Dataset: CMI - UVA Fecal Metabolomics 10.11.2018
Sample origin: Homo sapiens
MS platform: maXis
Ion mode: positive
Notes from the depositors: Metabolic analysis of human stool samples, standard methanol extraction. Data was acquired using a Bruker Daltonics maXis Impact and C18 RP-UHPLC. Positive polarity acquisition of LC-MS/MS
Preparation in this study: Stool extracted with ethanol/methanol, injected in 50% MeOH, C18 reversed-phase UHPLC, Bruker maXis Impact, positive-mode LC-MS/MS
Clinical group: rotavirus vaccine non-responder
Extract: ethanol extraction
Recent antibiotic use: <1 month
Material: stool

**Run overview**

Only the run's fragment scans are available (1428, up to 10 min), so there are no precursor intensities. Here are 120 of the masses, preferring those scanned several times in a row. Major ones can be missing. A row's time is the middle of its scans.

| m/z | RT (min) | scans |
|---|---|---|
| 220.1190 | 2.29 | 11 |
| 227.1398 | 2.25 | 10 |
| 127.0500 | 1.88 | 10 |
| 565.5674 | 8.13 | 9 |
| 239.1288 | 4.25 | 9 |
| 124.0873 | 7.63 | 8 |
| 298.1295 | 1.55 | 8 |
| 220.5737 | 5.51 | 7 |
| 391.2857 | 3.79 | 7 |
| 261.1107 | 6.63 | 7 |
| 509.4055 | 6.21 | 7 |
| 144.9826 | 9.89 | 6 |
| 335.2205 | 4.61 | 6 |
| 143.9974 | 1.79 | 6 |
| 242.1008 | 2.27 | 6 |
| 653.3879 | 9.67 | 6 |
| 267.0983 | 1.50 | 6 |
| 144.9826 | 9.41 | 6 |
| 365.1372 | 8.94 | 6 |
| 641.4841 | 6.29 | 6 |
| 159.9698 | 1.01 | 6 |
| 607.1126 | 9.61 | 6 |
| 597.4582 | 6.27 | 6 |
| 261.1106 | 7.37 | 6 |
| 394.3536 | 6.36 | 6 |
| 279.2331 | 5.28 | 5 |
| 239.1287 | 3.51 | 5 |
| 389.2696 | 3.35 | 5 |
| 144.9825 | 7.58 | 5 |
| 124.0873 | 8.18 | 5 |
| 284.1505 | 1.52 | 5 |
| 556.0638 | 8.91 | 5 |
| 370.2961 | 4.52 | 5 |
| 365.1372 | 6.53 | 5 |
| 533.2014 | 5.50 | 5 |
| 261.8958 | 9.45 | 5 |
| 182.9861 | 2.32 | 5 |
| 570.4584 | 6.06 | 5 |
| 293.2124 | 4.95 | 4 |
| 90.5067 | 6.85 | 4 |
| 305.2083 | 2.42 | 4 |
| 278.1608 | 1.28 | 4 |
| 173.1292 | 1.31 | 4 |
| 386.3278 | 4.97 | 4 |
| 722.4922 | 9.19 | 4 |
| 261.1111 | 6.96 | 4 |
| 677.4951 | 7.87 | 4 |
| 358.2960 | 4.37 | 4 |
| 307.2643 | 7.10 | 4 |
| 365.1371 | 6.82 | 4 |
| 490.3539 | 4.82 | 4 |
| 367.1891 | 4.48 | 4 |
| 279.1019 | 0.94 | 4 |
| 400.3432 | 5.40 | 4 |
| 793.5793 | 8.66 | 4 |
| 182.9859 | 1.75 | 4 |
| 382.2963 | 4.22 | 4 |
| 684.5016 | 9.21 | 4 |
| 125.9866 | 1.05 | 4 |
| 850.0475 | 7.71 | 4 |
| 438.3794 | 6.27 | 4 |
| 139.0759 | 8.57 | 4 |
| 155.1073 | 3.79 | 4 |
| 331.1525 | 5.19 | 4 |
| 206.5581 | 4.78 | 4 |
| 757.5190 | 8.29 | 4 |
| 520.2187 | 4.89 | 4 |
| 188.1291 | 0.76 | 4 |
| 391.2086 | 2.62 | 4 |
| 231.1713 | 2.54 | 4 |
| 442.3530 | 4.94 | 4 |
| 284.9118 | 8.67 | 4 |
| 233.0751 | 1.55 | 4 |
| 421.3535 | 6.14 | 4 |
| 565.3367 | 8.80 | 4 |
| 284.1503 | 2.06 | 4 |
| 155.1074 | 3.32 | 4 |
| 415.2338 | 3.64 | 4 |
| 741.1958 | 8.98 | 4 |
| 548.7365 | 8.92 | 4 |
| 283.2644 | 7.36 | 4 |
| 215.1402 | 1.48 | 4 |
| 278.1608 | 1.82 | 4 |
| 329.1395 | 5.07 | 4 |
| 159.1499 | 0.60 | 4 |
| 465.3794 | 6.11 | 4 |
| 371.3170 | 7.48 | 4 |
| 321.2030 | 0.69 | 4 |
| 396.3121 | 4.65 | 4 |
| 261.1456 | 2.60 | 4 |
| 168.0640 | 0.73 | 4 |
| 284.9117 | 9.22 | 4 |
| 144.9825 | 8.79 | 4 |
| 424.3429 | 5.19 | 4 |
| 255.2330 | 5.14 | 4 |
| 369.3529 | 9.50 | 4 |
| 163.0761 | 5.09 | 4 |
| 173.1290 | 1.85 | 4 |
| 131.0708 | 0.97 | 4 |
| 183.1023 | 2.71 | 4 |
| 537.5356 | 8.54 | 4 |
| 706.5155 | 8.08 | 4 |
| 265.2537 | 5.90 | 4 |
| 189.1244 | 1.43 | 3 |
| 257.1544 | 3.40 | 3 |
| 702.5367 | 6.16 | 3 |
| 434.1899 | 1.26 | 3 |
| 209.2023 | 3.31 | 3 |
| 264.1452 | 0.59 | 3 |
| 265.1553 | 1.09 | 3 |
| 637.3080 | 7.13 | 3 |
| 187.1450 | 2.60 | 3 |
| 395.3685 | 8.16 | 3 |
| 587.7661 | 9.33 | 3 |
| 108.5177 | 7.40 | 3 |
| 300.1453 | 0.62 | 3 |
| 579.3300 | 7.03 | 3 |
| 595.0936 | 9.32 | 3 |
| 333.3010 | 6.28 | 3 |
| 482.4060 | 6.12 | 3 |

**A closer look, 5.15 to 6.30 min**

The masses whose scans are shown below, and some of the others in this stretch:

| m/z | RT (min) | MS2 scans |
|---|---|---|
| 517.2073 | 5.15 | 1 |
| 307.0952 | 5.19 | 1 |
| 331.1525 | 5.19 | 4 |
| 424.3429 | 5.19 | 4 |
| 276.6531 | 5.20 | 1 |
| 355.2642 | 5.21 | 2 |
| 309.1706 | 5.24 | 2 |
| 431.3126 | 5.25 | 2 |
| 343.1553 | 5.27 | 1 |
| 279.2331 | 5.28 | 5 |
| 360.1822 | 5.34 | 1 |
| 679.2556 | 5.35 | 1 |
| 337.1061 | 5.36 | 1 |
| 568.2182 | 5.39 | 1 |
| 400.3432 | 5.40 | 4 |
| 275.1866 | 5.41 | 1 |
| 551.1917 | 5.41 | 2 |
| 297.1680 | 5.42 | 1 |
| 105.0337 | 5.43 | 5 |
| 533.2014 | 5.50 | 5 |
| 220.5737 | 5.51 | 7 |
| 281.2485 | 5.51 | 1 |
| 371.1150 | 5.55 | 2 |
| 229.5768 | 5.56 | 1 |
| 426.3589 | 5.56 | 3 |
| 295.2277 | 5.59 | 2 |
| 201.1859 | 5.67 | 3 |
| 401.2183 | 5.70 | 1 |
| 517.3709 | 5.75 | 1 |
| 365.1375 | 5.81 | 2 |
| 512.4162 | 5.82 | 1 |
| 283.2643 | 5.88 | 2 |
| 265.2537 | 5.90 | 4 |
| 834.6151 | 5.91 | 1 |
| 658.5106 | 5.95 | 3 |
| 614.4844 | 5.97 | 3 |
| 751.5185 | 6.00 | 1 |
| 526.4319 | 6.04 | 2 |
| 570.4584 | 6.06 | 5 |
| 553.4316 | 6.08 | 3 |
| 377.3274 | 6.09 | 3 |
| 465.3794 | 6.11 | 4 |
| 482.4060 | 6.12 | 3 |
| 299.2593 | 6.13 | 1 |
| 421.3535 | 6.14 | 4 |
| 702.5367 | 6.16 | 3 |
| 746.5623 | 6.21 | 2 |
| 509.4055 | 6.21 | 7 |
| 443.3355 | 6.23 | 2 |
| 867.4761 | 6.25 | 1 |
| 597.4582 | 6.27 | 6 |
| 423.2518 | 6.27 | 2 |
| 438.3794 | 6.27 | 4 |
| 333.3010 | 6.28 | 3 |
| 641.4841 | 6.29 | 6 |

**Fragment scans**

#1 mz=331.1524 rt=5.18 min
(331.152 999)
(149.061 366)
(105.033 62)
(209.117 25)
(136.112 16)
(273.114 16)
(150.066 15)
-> Tentative composition C17H24NaO5+. This scan alone may not settle the call.
Assigned peaks:
  331.152 C17H24NaO5+ precursor
  149.061 C9H9O2+

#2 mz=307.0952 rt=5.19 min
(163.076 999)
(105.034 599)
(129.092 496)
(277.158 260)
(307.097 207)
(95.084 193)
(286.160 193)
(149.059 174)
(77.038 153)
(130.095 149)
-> Tentative composition C17H16NaO4+.
Ranked candidates for C17H16O4 [M+Na]+:
  CC(COC(=O)c1ccccc1)OC(=O)c1ccccc1 (0.25)
  3-benzoyloxypropyl benzoate, O=C(OCCCOC(=O)c1ccccc1)c1ccccc1 (0.05)
  not listed (0.70)
Assigned peaks:
  307.097 C17H16NaO4+ precursor
  163.076 C10H11O2+
  149.059 C7H10NaO2+
  105.034 C7H5O+
  77.038 C6H5+

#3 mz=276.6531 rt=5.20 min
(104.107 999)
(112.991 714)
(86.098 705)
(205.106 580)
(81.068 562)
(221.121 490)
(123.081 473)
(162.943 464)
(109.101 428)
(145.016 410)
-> Unknown.

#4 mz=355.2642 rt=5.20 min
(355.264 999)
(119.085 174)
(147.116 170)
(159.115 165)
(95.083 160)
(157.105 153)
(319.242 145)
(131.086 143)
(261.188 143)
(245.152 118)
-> The ion is C24H35O2+.

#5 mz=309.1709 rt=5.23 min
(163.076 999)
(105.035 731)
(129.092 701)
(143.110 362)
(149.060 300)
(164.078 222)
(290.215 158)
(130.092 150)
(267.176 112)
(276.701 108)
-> Likely formula C17H24O5 ([M+H]+, ion C17H25O5+).
Ranked candidates for C17H24O5 [M+H]+:
  CCCC(=O)OC(C)COCC(C)OC(=O)c1ccccc1 (in silico) (0.11)
  not listed (0.89)
Assigned peaks:
  163.076 C10H11O2+
  149.060 C9H9O2+
  129.092 C7H13O2+
  105.035 C7H5O+

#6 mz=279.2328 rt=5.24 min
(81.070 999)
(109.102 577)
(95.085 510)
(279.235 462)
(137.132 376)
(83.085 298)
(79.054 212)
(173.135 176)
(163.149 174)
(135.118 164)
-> Likely the lipid FA 18:3 (C18H30O2, [M+H]+).
Assigned peaks:
  279.235 C18H31O2+ precursor
  163.149 C12H19+
  137.132 C10H17+
  135.118 C10H15+
  109.102 C8H13+
  95.085 C7H11+
  83.085 C6H11+
  81.070 C6H9+
  79.054 C6H7+

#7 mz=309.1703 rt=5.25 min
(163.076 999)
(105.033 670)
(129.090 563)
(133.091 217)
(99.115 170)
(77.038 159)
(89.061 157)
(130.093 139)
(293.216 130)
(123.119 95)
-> Likely formula C17H24O5 ([M+H]+, ion C17H25O5+). Class: Benzene and substituted derivatives.
Ranked candidates for C17H24O5 [M+H]+:
  CCCC(=O)OC(C)COCC(C)OC(=O)c1ccccc1 (in silico) (0.11)
  not listed (0.89)
Assigned peaks:
  163.076 C10H11O2+
  105.033 C7H5O+
  77.038 C6H5+

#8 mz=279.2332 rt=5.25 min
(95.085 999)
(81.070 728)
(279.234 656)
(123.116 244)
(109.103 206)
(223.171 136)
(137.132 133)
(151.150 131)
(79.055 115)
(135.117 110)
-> Likely the lipid FA 18:3 (C18H30O2, [M+H]+).
Assigned peaks:
  279.234 C18H31O2+ precursor
  223.171 C14H23O2+ (loss of C4H8)
  137.132 C10H17+
  135.117 C10H15+
  95.085 C7H11+
  81.070 C6H9+
  79.055 C6H7+

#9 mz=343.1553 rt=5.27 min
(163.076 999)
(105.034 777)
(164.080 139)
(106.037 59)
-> Likely Di(propylene glycol) dibenzoate, CC(COCC(C)OC(=O)c1ccccc1)OC(=O)c1ccccc1 or a close isomer (C20H22O5, [M+H]+).
Ranked candidates for C20H22O5 [M+H]+:
  Di(propylene glycol) dibenzoate, CC(COCC(C)OC(=O)c1ccccc1)OC(=O)c1ccccc1 (0.31)
  2-(2-benzoyloxypropoxy)propyl benzoate, CC(COC(=O)c1ccccc1)OCC(C)OC(=O)c1ccccc1 (0.11)
  3-(3-benzoyloxypropoxy)propyl benzoate, O=C(OCCCOCCCOC(=O)c1ccccc1)c1ccccc1 (0.10)
  2-(1-benzoyloxypropan-2-yloxy)propyl benzoate, CC(COC(=O)c1ccccc1)OC(C)COC(=O)c1ccccc1 (0.09)
  not listed (0.39)
Assigned peaks:
  163.076 C10H11O2+
  105.034 C7H5O+

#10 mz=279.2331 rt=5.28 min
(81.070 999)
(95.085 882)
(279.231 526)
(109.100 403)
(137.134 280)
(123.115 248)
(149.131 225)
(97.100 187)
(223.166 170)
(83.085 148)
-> The ion is C18H31O2+. This scan alone may not settle the call.

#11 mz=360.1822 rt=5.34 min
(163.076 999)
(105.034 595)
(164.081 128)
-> Appears at about the same time as scan 9, and the two masses fit one molecule, C20H22O5, as [M+H]+ there and [M+NH4]+ here. Likely Di(propylene glycol) dibenzoate, CC(COCC(C)OC(=O)c1ccccc1)OC(=O)c1ccccc1 or a close isomer (C20H22O5, [M+NH4]+).
Ranked candidates for C20H22O5 [M+NH4]+:
  Di(propylene glycol) dibenzoate, CC(COCC(C)OC(=O)c1ccccc1)OC(=O)c1ccccc1 (0.31)
  2-(2-benzoyloxypropoxy)propyl benzoate, CC(COC(=O)c1ccccc1)OCC(C)OC(=O)c1ccccc1 (0.14)
  2-(1-benzoyloxypropan-2-yloxy)propyl benzoate, CC(COC(=O)c1ccccc1)OC(C)COC(=O)c1ccccc1 (0.06)
  3-(3-benzoyloxypropoxy)propyl benzoate, O=C(OCCCOCCCOC(=O)c1ccccc1)c1ccccc1 (0.04)
  not listed (0.45)
Assigned peaks:
  163.076 C10H11O2+
  105.034 C7H5O+

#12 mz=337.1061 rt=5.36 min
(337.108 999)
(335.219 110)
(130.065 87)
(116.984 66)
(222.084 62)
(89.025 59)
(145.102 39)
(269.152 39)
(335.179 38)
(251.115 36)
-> The ion is C18H18NaO5+. Another ion of the same compound would help confirm this.

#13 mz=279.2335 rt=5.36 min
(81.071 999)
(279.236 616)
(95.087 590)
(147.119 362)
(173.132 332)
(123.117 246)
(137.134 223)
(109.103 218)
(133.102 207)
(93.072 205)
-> Low-mass fragments fit 133.102 C10H13+, 123.117 C9H15+, 81.071 C6H9+.

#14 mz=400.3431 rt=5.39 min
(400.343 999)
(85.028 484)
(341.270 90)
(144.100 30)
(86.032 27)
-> The ion is C23H46NO4+. This scan alone may not settle the call.
Assigned peaks:
  341.270 C20H37O4+ (loss of C3H9N)
  85.028 C4H5O2+

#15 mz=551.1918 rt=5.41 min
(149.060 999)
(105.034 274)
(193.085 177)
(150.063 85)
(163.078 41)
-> Tentative composition C30H31O10+. This scan alone may not settle the call.
Assigned peaks:
  149.060 C9H9O2+
  105.034 C7H5O+

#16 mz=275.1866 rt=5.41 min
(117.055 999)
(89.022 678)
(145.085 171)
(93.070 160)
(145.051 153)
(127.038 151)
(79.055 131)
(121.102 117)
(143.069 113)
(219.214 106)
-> Tentative composition C14H27O5+.

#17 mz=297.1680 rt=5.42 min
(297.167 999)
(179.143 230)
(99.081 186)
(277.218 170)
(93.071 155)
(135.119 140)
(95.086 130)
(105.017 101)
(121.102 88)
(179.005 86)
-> Low-mass fragments fit 121.102 C9H13+, 99.081 C6H11O+, 95.086 C7H11+, 93.071 C7H9+.

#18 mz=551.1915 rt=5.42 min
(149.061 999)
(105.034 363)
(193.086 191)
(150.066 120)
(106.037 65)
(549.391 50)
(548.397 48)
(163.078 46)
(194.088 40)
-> Likely formula C30H30O10 ([M+H]+, ion C30H31O10+). This scan alone may not settle the call.
Ranked candidates for C30H30O10 [M+H]+:
  O=C(OCCOCCOC(=O)c1ccccc1C(=O)OCCOCCOC(=O)c1ccccc1)c1ccccc1 (in silico) (0.14)
  not listed (0.86)
Assigned peaks:
  193.086 C11H13O3+
  149.061 C9H9O2+
  105.034 C7H5O+

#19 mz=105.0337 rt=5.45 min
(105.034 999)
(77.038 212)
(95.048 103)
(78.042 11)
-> Likely formula C7H4O ([M+H]+, ion C7H5O+). This scan alone may not settle the call.
Ranked candidates for C7H4O [M+H]+:
  bicyclo[3.1.0]hexa-1,3,5-triene-2-carbaldehyde, O=Cc1ccc2cc1-2 (0.12)
  bicyclo[2.2.1]hepta-1(6),3,5-trien-2-one, O=C1C=C2C=C=C1C2 (0.06)
  hept-1-en-3,5-diyn-1-one, CC#CC#CC=C=O (0.04)
  not listed (0.78)
Assigned peaks:
  105.034 C7H5O+ precursor
  77.038 C6H5+ (loss of CO)

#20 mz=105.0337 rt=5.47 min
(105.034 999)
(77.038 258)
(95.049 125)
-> Likely formula C7H4O ([M+H]+, ion C7H5O+). This scan alone may not settle the call.
Ranked candidates for C7H4O [M+H]+:
  bicyclo[3.1.0]hexa-1,3,5-triene-2-carbaldehyde, O=Cc1ccc2cc1-2 (0.12)
  bicyclo[2.2.1]hepta-1(6),3,5-trien-2-one, O=C1C=C2C=C=C1C2 (0.06)
  hept-1-en-3,5-diyn-1-one, CC#CC#CC=C=O (0.04)
  not listed (0.78)
Assigned peaks:
  105.034 C7H5O+ precursor
  77.038 C6H5+ (loss of CO)

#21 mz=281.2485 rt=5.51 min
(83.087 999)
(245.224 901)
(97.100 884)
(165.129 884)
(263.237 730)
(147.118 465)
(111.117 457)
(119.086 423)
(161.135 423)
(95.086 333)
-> The ion is C18H33O2+.

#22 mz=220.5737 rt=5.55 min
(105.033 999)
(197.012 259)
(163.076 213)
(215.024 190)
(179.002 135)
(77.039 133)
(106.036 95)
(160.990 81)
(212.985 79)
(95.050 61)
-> No confident match or formula.

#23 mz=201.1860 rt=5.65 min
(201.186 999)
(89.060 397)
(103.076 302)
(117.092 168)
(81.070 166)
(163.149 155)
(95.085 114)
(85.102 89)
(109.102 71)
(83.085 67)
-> Likely Dodecanoic acid, CCCCCCCCCCCC(=O)O or a close isomer (C12H24O2, [M+H]+).
Ranked candidates for C12H24O2 [M+H]+:
  Dodecanoic acid, CCCCCCCCCCCC(=O)O (0.48)
  not listed (0.52)
Assigned peaks:
  201.186 C12H25O2+ precursor
  117.092 C6H13O2+ (loss of C6H12)
  109.102 C8H13+
  103.076 C5H11O2+ (loss of C7H14)
  85.102 C6H13+
  83.085 C6H11+
  81.070 C6H9+

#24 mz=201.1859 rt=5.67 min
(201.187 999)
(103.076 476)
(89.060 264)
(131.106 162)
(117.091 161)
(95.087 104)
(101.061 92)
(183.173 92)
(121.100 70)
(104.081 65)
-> Low-mass fragments fit 103.076 C5H11O2+, 101.061 C5H9O2+, 89.060 C4H9O2+.

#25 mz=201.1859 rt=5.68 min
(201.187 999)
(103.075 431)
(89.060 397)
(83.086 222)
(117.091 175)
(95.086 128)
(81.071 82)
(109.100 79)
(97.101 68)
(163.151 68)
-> Tentative formulas, best first: C12H25O2+, score 0.75. If right, neutral C12H24O2, [M+H]+. Under C12H25O2+: fragment formulas: 117.091 C6H13O2+, 103.075 C5H11O2+, 97.101 C7H13+, 95.086 C7H11+, 83.086 C6H11+, 81.071 C6H9+.

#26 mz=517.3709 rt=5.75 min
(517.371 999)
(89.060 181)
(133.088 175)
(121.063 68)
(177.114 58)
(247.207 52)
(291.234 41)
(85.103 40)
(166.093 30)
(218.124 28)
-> Low-mass fragments fit 89.060 C4H9O2+.

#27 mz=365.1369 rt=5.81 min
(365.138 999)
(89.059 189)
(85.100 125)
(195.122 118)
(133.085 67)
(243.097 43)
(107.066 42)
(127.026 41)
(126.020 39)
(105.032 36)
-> The ion is C20H22NaO5+. Another ion of the same compound would help confirm this.

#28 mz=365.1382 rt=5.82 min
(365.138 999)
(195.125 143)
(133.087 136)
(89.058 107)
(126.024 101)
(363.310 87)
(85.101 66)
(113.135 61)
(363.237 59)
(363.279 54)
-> Tentative composition C20H22NaO5+. Another ion of the same compound would help confirm this.

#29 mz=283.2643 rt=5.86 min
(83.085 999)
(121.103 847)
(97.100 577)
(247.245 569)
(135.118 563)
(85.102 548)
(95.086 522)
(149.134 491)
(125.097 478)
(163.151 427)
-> The ion is C18H35O2+. This scan alone may not settle the call.

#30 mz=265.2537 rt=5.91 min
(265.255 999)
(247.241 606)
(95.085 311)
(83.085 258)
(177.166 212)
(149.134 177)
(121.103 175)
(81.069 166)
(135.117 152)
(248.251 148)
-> The ion is C18H33O+. Possibly formed in the source.
Assigned peaks:
  265.255 C18H33O+ precursor
  149.134 C11H17+
  135.117 C10H15+
  121.103 C9H13+
  95.085 C7H11+
  83.085 C6H11+
  81.069 C6H9+

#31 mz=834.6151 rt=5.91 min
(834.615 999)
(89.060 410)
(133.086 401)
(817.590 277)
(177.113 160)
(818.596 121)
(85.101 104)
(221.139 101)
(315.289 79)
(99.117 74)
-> [M+NH4]+ of C41H84O15; a weak lead is CCCCCCCCCCCCCOCCOCCOCCOCCOCCOCCOCCOCCOCCOCCOCCOCCOCCOCCO or something close to it.
Ranked candidates for C41H84O15 [M+NH4]+:
  CCCCCCCCCCCCCOCCOCCOCCOCCOCCOCCOCCOCCOCCOCCOCCOCCOCCOCCO (0.37)
  CC(C)CCCCCCCCCCOCCOCCOCCOCCOCCOCCOCCOCCOCCOCCOCCOCCOCCOCCO (0.05)
  not listed (0.58)
Assigned peaks:
  834.615 C41H88NO15+ precursor
  817.590 C41H85O15+ (loss of NH3)
  315.289 C19H39O3+
  221.139 C10H21O5+
  177.113 C8H17O4+
  133.086 C6H13O3+
  99.117 C7H15+
  89.060 C4H9O2+
  85.101 C6H13+

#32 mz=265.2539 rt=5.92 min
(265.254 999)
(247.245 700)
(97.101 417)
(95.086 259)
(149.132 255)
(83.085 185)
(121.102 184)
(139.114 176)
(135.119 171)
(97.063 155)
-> The ion is C18H33O+. This scan alone may not settle the call.

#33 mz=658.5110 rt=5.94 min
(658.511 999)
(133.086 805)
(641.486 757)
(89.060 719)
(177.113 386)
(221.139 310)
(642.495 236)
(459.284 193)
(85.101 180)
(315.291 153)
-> [M+NH4]+ of C33H68O11; a weak lead is C13-Alcohol-10-ethoxylate, CCCCCCCCCCCCCOCCOCCOCCOCCOCCOCCOCCOCCOCCOCCO or something close to it.
Ranked candidates for C33H68O11 [M+NH4]+:
  C13-Alcohol-10-ethoxylate, CCCCCCCCCCCCCOCCOCCOCCOCCOCCOCCOCCOCCOCCOCCO (0.40)
  CC(C)CCCCCCCCCCOCCOCCOCCOCCOCCOCCOCCOCCOCCOCCO (0.07)
  not listed (0.53)
Assigned peaks:
  658.511 C33H72NO11+ precursor
  641.486 C33H69O11+ (loss of NH3)
  459.284 C20H43O11+
  315.291 C19H39O3+
  221.139 C10H21O5+
  177.113 C8H17O4+
  133.086 C6H13O3+
  89.060 C4H9O2+
  85.101 C6H13+

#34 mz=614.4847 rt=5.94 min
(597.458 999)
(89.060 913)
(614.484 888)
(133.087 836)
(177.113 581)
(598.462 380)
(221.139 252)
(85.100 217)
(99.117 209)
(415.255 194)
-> [M+NH4]+ of C31H64O10; a weak lead is CCCCCCCCCCCCCOCCOCCOCCOCCOCCOCCOCCOCCOCCO or something close to it.
Ranked candidates for C31H64O10 [M+NH4]+:
  CCCCCCCCCCCCCOCCOCCOCCOCCOCCOCCOCCOCCOCCO (0.37)
  CC(C)CCCCCCCCCCOCCOCCOCCOCCOCCOCCOCCOCCOCCO (0.06)
  CCCCCCCCCCC(C)COCCOCCOCCOCCOCCOCCOCCOCCOCCO (0.04)
  not listed (0.53)
Assigned peaks:
  614.484 C31H68NO10+ precursor
  597.458 C31H65O10+ (loss of NH3)
  415.255 C18H39O10+
  221.139 C10H21O5+
  177.113 C8H17O4+
  133.087 C6H13O3+
  99.117 C7H15+
  89.060 C4H9O2+

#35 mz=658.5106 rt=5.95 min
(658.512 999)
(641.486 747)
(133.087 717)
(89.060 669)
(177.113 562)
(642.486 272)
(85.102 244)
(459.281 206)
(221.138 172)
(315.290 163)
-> [M+NH4]+ of C33H68O11; a weak lead is C13-Alcohol-10-ethoxylate, CCCCCCCCCCCCCOCCOCCOCCOCCOCCOCCOCCOCCOCCOCCO or something close to it.
Ranked candidates for C33H68O11 [M+NH4]+:
  C13-Alcohol-10-ethoxylate, CCCCCCCCCCCCCOCCOCCOCCOCCOCCOCCOCCOCCOCCOCCO (0.40)
  CC(C)CCCCCCCCCCOCCOCCOCCOCCOCCOCCOCCOCCOCCOCCO (0.07)
  not listed (0.53)
Assigned peaks:
  658.512 C33H72NO11+ precursor
  641.486 C33H69O11+ (loss of NH3)
  459.281 C20H43O11+
  315.290 C19H39O3+
  221.138 C10H21O5+
  177.113 C8H17O4+
  133.087 C6H13O3+
  89.060 C4H9O2+
  85.102 C6H13+

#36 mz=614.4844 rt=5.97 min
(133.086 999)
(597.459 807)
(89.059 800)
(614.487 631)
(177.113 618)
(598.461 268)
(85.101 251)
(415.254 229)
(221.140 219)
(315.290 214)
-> [M+NH4]+ of C31H64O10; a weak lead is CCCCCCCCCCCCCOCCOCCOCCOCCOCCOCCOCCOCCOCCO or something close to it.
Ranked candidates for C31H64O10 [M+NH4]+:
  CCCCCCCCCCCCCOCCOCCOCCOCCOCCOCCOCCOCCOCCO (0.37)
  CC(C)CCCCCCCCCCOCCOCCOCCOCCOCCOCCOCCOCCOCCO (0.06)
  CCCCCCCCCCC(C)COCCOCCOCCOCCOCCOCCOCCOCCOCCO (0.04)
  not listed (0.53)
Assigned peaks:
  614.487 C31H68NO10+ precursor
  597.459 C31H65O10+ (loss of NH3)
  415.254 C18H39O10+
  315.290 C19H39O3+
  177.113 C8H17O4+
  133.086 C6H13O3+
  89.059 C4H9O2+
  85.101 C6H13+

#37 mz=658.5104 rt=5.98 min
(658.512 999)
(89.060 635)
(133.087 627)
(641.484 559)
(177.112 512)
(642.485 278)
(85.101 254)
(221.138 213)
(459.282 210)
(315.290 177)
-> [M+NH4]+ of C33H68O11; a weak lead is C13-Alcohol-10-ethoxylate, CCCCCCCCCCCCCOCCOCCOCCOCCOCCOCCOCCOCCOCCOCCO or something close to it.
Ranked candidates for C33H68O11 [M+NH4]+:
  C13-Alcohol-10-ethoxylate, CCCCCCCCCCCCCOCCOCCOCCOCCOCCOCCOCCOCCOCCOCCO (0.40)
  CC(C)CCCCCCCCCCOCCOCCOCCOCCOCCOCCOCCOCCOCCOCCO (0.07)
  not listed (0.53)
Assigned peaks:
  658.512 C33H72NO11+ precursor
  641.484 C33H69O11+ (loss of NH3)
  459.282 C20H43O11+
  315.290 C19H39O3+
  221.138 C10H21O5+
  177.112 C8H17O4+
  133.087 C6H13O3+
  89.060 C4H9O2+
  85.101 C6H13+

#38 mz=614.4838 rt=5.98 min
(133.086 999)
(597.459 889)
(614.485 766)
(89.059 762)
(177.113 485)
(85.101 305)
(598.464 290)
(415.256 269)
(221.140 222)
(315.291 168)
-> [M+NH4]+ of C31H64O10; a weak lead is CCCCCCCCCCCCCOCCOCCOCCOCCOCCOCCOCCOCCOCCO or something close to it.
Ranked candidates for C31H64O10 [M+NH4]+:
  CCCCCCCCCCCCCOCCOCCOCCOCCOCCOCCOCCOCCOCCO (0.37)
  CC(C)CCCCCCCCCCOCCOCCOCCOCCOCCOCCOCCOCCOCCO (0.06)
  CCCCCCCCCCC(C)COCCOCCOCCOCCOCCOCCOCCOCCOCCO (0.04)
  not listed (0.53)
Assigned peaks:
  614.485 C31H68NO10+ precursor
  597.459 C31H65O10+ (loss of NH3)
  415.256 C18H39O10+
  315.291 C19H39O3+
  221.140 C10H21O5+
  177.113 C8H17O4+
  133.086 C6H13O3+
  89.059 C4H9O2+
  85.101 C6H13+

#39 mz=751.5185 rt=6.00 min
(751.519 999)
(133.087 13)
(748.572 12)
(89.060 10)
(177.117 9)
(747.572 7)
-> Tentative composition C37H76NaO13+. Another ion of the same compound would help confirm this.

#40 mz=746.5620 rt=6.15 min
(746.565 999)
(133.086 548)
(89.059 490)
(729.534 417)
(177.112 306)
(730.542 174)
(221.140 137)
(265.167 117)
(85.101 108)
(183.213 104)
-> Tentative composition C37H80NO13+.
Ranked candidates for C37H76O13 [M+NH4]+:
  CCCCCCCCCCCCCOCCOCCOCCOCCOCCOCCOCCOCCOCCOCCOCCOCCO (0.28)
  CC(C)CCCCCCCCCCOCCOCCOCCOCCOCCOCCOCCOCCOCCOCCOCCOCCO (0.04)
  CCCCCCC(CCCCC)COCCOCCOCCOCCOCCOCCOCCOCCOCCOCCOCCOCCO (0.03)
  not listed (0.65)
Assigned peaks:
  746.565 C37H80NO13+ precursor
  265.167 C12H25O6+
  221.140 C10H21O5+
  177.112 C8H17O4+
  133.086 C6H13O3+
  89.059 C4H9O2+
  85.101 C6H13+

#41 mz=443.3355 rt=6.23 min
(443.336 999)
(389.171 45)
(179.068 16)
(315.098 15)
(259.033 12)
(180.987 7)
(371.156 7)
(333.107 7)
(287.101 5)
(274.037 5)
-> The ion is C23H48NaO6+. Another ion of the same compound would help confirm this.

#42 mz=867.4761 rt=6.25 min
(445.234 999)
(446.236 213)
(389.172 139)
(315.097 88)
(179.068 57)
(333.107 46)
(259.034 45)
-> Tentative composition C40H78NaO14P2+.
Assigned peaks:
  445.234 C20H39NaO7P+
  333.107 C12H23NaO7P+
  315.097 C12H21NaO6P+
  259.034 C8H13NaO6P+
  179.068 C8H12NaO3+

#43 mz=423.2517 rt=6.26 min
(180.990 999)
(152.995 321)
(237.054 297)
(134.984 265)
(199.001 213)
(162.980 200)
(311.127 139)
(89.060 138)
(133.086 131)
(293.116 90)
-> [M+H]+ of C20H39O7P, probably dibutyl 2-dibutoxyphosphorylbutanedioate, CCCCOC(=O)CC(C(=O)OCCCC)P(=O)(OCCCC)OCCCC.
Ranked candidates for C20H39O7P [M+H]+:
  dibutyl 2-dibutoxyphosphorylbutanedioate, CCCCOC(=O)CC(C(=O)OCCCC)P(=O)(OCCCC)OCCCC (0.76)
  not listed (0.24)
Assigned peaks:
  311.127 C12H24O7P+
  293.116 C12H22O6P+
  237.054 C8H14O6P+
  199.001 C4H8O7P+
  180.990 C4H6O6P+
  162.980 C4H4O5P+
  152.995 C3H6O5P+
  134.984 C3H4O4P+
  133.086 C6H13O3+
  89.060 C4H9O2+

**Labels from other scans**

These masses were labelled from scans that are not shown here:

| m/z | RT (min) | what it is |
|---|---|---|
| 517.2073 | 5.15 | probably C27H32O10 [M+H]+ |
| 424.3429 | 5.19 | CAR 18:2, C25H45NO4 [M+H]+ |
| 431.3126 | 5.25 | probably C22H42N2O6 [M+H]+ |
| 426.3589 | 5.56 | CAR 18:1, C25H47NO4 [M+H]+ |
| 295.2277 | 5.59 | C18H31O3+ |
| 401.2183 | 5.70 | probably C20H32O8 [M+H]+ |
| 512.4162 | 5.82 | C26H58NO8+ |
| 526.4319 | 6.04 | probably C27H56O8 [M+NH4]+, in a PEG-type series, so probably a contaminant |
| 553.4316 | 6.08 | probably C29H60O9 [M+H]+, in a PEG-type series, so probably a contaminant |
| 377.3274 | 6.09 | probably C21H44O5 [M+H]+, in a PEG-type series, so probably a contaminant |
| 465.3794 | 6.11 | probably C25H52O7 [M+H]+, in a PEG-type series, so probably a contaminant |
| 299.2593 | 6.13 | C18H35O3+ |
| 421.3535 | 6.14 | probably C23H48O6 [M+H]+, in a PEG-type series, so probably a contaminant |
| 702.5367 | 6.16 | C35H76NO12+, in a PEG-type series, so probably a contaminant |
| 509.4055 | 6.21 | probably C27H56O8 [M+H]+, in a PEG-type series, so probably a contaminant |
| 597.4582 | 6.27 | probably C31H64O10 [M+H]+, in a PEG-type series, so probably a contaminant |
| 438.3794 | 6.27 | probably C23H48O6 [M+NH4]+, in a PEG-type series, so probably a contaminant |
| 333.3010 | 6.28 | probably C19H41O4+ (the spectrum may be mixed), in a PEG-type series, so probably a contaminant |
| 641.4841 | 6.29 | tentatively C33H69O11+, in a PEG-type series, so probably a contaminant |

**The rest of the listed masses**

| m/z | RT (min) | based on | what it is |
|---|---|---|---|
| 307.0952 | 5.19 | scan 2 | tentatively C17H16NaO4+ |
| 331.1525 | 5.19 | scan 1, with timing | probably [M+Na]+ of the molecule that gives 309.1706 (C17H24O5) |
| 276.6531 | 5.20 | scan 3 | unassigned |
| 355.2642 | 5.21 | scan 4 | probably C24H35O2+ |
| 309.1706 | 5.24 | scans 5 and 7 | probably C17H24O5 [M+H]+ |
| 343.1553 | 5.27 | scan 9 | likely Di(propylene glycol) dibenzoate or an isomer, C20H22O5 [M+H]+, usually a lab contaminant |
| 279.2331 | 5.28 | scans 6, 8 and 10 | likely FA 18:3, C18H30O2 [M+H]+ |
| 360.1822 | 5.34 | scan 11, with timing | probably [M+NH4]+ of the molecule that gives 343.1553 (likely Di(propylene glycol) dibenzoate or an isomer), usually a lab contaminant |
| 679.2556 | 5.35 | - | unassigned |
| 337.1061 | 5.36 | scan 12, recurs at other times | probably C18H18NaO5+ (perhaps background, or a peak's tail) |
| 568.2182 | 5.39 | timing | probably [M+NH4]+ of the molecule that gives 551.1917 (C30H30O10) |
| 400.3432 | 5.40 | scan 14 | probably C23H46NO4+ |
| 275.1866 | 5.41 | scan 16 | tentatively C14H27O5+ |
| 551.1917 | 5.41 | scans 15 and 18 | probably C30H30O10 [M+H]+ |
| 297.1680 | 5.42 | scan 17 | unassigned |
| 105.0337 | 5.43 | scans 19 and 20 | probably C7H4O [M+H]+ |
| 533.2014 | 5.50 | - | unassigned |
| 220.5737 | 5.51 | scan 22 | unassigned |
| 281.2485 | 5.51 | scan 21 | probably C18H33O2+ |
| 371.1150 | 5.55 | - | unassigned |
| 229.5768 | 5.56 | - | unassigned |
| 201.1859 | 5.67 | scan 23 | likely Dodecanoic acid or an isomer, C12H24O2 [M+H]+ |
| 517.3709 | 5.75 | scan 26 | unassigned |
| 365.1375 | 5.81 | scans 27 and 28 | probably C20H22NaO5+ |
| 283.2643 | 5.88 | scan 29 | probably C18H35O2+ |
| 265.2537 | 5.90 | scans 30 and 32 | C18H33O+ |
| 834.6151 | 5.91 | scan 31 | tentatively CCCCCCCCCCCCCOCCOCCOCCOCCOCCOCCOCCOCCOCCOCCOCCOCCOCCOCCO or an isomer, C41H84O15 [M+NH4]+, usually a lab contaminant |
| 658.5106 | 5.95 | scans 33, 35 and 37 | tentatively C13-Alcohol-10-ethoxylate or an isomer, C33H68O11 [M+NH4]+, usually a lab contaminant |
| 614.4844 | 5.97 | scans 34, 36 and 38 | tentatively CCCCCCCCCCCCCOCCOCCOCCOCCOCCOCCOCCOCCOCCO or an isomer, C31H64O10 [M+NH4]+, usually a lab contaminant |
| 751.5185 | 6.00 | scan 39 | tentatively C37H76NaO13+ |
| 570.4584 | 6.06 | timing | probably [M+NH4]+ of the molecule that gives 553.4316 (C29H60O9), in a PEG-type series, so probably a contaminant |
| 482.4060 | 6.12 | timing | probably [M+NH4]+ of the molecule that gives 465.3794 (C25H52O7), in a PEG-type series, so probably a contaminant |
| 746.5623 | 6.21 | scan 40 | tentatively C37H80NO13+, in a PEG-type series, so probably a contaminant |
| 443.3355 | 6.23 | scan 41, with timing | probably [M+Na]+ of the molecule that gives 438.3794 (C23H48O6), in a PEG-type series, so probably a contaminant |
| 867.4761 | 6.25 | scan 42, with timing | probably [2M+Na]+ of the molecule that gives 423.2518 (likely dibutyl 2-dibutoxyphosphorylbutanedioate), usually a lab contaminant |
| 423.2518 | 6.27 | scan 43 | likely dibutyl 2-dibutoxyphosphorylbutanedioate, C20H39O7P [M+H]+, usually a lab contaminant |

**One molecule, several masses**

- At 5.24 min, 2 masses probably come from one molecule, C17H24O5: 309.1706 [M+H]+ and 331.1525 [M+Na]+.
- At 5.27 min, 2 masses probably come from one molecule, likely Di(propylene glycol) dibenzoate or an isomer (C20H22O5), usually a lab contaminant: 343.1553 [M+H]+ and 360.1822 [M+NH4]+.
- At 5.41 min, 2 masses probably come from one molecule, C30H30O10: 551.1917 [M+H]+ and 568.2182 [M+NH4]+.
- At 6.08 min, 2 masses probably come from one molecule, C29H60O9, in a PEG-type series, so probably a contaminant: 553.4316 [M+H]+ and 570.4584 [M+NH4]+.
- At 6.11 min, 2 masses probably come from one molecule, C25H52O7, in a PEG-type series, so probably a contaminant: 465.3794 [M+H]+ and 482.4060 [M+NH4]+.
- At 6.27 min, 2 masses probably come from one molecule, likely dibutyl 2-dibutoxyphosphorylbutanedioate (C20H39O7P), usually a lab contaminant: 423.2518 [M+H]+ and 867.4761 [2M+Na]+.
- At 6.27 min, 2 masses probably come from one molecule, C23H48O6, in a PEG-type series, so probably a contaminant: 438.3794 [M+NH4]+ and 443.3355 [M+Na]+.